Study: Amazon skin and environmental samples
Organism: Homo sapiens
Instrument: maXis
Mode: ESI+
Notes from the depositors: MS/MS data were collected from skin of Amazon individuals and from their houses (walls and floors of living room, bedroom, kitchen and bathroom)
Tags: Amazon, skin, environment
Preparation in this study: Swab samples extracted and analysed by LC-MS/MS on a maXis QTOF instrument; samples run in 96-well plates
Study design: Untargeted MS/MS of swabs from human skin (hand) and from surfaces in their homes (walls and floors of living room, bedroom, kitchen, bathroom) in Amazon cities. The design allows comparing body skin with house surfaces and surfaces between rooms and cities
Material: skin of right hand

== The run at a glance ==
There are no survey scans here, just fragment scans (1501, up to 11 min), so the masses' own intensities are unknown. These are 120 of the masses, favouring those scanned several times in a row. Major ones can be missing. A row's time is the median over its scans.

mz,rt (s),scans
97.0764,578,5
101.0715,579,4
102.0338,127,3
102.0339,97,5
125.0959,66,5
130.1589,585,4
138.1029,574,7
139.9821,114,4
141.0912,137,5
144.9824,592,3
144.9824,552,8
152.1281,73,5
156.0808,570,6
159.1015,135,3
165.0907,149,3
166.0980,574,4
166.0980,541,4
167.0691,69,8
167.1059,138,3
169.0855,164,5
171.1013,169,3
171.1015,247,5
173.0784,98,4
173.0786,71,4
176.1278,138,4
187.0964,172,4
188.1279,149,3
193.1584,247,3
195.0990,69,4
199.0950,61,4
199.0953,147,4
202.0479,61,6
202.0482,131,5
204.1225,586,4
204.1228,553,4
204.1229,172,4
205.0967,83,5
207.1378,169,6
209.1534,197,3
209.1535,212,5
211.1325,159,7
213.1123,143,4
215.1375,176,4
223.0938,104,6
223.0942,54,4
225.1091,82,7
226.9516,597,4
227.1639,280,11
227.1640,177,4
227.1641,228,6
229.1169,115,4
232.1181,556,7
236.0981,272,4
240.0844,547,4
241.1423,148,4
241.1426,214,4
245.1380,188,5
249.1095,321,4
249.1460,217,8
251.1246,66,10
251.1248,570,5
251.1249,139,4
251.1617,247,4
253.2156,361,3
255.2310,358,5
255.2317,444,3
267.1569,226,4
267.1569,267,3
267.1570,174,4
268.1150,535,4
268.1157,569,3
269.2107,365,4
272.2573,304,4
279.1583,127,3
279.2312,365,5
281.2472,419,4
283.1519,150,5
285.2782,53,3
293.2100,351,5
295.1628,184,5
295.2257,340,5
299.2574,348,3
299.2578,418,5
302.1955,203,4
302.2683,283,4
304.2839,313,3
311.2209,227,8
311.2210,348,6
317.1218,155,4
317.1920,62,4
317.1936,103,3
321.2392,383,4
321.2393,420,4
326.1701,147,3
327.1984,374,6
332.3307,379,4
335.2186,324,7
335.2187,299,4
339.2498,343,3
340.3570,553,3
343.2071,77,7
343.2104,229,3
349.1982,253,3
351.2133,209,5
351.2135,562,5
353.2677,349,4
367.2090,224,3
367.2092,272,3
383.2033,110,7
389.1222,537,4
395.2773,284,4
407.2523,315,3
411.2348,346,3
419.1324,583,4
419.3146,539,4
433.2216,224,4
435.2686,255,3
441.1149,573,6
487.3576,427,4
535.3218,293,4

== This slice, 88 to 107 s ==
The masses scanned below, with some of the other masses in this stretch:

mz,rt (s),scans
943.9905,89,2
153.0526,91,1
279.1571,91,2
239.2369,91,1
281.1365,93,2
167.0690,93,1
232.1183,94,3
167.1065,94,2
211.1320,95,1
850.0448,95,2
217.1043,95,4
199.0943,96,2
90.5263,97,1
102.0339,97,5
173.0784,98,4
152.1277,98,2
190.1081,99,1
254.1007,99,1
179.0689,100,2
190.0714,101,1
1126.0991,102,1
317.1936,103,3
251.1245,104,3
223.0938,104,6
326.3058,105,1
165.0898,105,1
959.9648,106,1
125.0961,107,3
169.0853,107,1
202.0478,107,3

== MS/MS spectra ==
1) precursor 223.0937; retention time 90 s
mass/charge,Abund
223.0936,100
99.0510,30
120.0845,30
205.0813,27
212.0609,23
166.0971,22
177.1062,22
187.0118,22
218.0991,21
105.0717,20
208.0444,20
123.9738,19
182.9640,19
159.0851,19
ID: Best ion formula, uncertain: C10H16NaO4+. A better scan would help confirm this. Much of the strong signal is not assigned to this ion.

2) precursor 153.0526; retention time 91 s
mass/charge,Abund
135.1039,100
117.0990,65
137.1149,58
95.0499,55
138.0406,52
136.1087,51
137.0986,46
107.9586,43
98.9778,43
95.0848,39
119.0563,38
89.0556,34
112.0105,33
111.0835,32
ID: Best ion formula, uncertain: C6H10NaO3+. A better scan would help confirm this. Much of the strong signal is not assigned to this ion.

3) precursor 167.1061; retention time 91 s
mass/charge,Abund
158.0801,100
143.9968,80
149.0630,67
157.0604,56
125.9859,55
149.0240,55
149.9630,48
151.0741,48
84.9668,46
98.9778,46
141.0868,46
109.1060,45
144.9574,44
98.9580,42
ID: Best ion formula, uncertain: C10H15O2+. A better scan would help confirm this. Much of the strong signal is not assigned to this ion.

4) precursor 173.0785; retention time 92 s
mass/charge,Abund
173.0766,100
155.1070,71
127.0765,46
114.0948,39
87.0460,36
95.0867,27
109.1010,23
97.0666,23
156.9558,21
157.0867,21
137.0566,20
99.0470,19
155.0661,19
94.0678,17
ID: Neutral losses: 2 H2O to 137.0566. No formula scored well. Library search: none.

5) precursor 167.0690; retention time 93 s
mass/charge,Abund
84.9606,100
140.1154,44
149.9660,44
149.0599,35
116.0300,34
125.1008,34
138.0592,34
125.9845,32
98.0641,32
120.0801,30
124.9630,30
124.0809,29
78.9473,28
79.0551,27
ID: No formula scored well. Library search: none.

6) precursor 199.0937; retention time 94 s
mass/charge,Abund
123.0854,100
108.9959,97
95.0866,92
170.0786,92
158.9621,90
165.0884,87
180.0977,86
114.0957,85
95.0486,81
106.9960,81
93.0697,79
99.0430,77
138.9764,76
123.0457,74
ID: No formula scored well. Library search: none.

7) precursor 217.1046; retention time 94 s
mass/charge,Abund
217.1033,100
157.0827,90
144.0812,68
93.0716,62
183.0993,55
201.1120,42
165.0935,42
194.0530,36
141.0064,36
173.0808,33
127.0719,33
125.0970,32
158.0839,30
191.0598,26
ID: Neutral losses: C2H4O2 to 157.0827. No formula scored well. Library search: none.

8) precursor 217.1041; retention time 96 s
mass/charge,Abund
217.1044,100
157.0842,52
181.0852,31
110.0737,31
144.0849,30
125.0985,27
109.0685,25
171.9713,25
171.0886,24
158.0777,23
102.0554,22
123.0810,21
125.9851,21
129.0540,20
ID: No formula scored well. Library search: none.

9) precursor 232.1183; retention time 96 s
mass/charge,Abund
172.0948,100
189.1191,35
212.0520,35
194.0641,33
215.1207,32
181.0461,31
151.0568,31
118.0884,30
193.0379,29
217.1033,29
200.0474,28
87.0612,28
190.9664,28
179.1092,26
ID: Best ion formula, uncertain: C10H18NO5+. A better scan would help confirm this. Much of the strong signal is not assigned to this ion.

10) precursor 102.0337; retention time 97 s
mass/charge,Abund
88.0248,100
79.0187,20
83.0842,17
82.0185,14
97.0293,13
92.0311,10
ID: No formula scored well. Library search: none.

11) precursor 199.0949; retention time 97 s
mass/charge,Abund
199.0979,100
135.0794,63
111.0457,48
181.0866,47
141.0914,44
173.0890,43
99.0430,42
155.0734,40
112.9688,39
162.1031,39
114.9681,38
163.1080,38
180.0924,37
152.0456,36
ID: Neutral losses: CH2O2 + H2O to 135.0794. No formula scored well. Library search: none.

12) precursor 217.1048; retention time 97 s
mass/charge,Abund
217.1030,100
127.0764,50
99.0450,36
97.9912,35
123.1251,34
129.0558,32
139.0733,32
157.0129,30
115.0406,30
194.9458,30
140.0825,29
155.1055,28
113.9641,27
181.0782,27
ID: No formula scored well. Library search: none.

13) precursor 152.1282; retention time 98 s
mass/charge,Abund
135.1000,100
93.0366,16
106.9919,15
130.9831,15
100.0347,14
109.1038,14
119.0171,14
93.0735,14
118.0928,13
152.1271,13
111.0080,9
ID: Best ion formula, uncertain: C6H18NO3+.

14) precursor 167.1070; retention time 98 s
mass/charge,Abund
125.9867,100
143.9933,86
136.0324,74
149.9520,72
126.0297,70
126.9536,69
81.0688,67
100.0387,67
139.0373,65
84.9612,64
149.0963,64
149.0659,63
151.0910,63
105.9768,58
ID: The ion is C10H15O2+. Much of the strong signal is not assigned to this ion.

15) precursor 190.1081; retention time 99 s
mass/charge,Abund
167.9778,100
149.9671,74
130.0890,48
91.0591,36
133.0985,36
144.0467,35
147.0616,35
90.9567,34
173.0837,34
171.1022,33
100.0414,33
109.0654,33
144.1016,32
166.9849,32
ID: Best ion formula, uncertain: C8H16NO4+. Much of the strong signal is not assigned to this ion.

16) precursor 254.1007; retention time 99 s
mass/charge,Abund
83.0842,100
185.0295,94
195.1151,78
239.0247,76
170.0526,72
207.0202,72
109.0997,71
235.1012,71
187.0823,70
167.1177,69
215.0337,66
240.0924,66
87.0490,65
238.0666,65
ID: No formula scored well. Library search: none.

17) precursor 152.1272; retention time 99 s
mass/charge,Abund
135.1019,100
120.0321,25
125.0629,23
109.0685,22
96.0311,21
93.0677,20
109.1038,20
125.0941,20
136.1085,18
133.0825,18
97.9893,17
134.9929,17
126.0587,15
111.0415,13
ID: Best ion formula, uncertain: C6H18NO3+. A better scan would help confirm this. Much of the strong signal is not assigned to this ion.

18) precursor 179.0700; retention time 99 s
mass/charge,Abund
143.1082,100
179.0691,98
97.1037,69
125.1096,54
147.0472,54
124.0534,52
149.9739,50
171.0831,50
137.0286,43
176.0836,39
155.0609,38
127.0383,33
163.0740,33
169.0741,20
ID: Best ion formula, uncertain: C10H11O3+. A better scan would help confirm this. Much of the strong signal is not assigned to this ion.

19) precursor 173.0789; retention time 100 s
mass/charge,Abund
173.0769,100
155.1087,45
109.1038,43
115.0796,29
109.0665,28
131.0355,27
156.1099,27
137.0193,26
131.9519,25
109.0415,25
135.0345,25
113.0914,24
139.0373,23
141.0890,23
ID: No formula scored well. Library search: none.

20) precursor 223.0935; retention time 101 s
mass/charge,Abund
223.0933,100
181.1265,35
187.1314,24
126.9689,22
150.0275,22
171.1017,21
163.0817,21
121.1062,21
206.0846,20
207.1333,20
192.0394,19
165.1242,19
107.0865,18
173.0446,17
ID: Best ion formula, uncertain: C10H16NaO4+. A better scan would help confirm this.

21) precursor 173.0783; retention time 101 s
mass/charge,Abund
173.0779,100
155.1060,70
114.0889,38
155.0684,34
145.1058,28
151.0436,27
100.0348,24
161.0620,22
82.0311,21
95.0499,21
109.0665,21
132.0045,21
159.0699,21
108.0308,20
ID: Neutral losses: H2O to 155.0684. No formula scored well. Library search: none.

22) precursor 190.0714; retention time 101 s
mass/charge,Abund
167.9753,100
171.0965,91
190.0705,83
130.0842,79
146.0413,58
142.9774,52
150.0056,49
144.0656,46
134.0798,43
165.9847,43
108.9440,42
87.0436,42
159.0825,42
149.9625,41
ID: Best ion formula, uncertain: C7H12NO5+. Much of the strong signal is not assigned to this ion.

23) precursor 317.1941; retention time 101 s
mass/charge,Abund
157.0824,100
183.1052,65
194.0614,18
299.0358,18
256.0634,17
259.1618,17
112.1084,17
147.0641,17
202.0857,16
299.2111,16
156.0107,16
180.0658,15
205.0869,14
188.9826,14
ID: No formula scored well. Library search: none.

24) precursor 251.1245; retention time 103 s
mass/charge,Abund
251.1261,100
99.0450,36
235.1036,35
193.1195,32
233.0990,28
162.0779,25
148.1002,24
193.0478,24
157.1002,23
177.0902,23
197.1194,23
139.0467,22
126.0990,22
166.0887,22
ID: Best ion formula, uncertain: C12H20NaO4+. A better scan would help confirm this. Much of the strong signal is not assigned to this ion.

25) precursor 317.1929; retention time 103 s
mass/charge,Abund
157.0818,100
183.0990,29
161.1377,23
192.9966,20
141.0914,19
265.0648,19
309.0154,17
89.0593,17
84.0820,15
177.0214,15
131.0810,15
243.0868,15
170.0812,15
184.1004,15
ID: Low-mass fragments fit 131.0810 C5H11N2O2+, 89.0593 C4H9O2+. Commonly read as 89.0593 (polyethylene glycol unit), though other structures fit. No formula scored well. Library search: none.

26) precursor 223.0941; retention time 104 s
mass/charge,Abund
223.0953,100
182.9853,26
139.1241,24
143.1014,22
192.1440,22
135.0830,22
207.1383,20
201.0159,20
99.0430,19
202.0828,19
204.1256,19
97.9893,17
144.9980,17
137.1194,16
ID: Best ion formula, uncertain: C10H16NaO4+. A better scan would help confirm this. Much of the strong signal is not assigned to this ion.

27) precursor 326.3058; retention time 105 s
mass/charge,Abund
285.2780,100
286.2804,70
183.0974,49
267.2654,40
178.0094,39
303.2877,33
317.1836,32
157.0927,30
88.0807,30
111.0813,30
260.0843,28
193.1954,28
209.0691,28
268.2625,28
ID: The ion is C20H40NO2+. Much of the strong signal is not assigned to this ion.

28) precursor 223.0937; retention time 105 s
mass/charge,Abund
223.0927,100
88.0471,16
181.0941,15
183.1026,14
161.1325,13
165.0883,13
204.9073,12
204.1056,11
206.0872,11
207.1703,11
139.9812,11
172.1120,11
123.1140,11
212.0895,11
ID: Best ion formula, uncertain: C10H16NaO4+. A better scan would help confirm this.

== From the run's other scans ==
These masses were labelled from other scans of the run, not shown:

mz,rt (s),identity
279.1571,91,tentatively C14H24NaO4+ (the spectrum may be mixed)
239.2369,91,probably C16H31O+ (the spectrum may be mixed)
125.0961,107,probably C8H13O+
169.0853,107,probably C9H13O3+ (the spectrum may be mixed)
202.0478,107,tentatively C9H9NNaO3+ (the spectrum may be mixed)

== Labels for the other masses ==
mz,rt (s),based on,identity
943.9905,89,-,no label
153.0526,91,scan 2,tentatively C6H10NaO3+ (the spectrum may be mixed)
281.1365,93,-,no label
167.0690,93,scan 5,no label
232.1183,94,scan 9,tentatively C10H18NO5+ (the spectrum may be mixed)
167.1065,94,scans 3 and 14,tentatively C10H15O2+ (the spectrum may be mixed)
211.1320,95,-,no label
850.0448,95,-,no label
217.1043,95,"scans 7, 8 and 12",no label
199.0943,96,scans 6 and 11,no label
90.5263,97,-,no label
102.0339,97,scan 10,no label
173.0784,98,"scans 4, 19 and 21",no label
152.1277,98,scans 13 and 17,tentatively C6H18NO3+
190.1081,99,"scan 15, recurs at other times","tentatively C8H16NO4+ (the spectrum may be mixed) (perhaps background, or a peak's tail)"
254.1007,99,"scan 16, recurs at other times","no label (perhaps background, or a peak's tail)"
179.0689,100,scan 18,tentatively C10H11O3+ (the spectrum may be mixed)
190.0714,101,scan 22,tentatively C7H12NO5+ (the spectrum may be mixed)
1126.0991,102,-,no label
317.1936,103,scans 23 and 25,no label
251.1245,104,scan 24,tentatively C12H20NaO4+ (the spectrum may be mixed)
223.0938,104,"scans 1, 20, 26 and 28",tentatively C10H16NaO4+ (the spectrum may be mixed)
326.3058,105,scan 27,probably C20H40NO2+ (the spectrum may be mixed)
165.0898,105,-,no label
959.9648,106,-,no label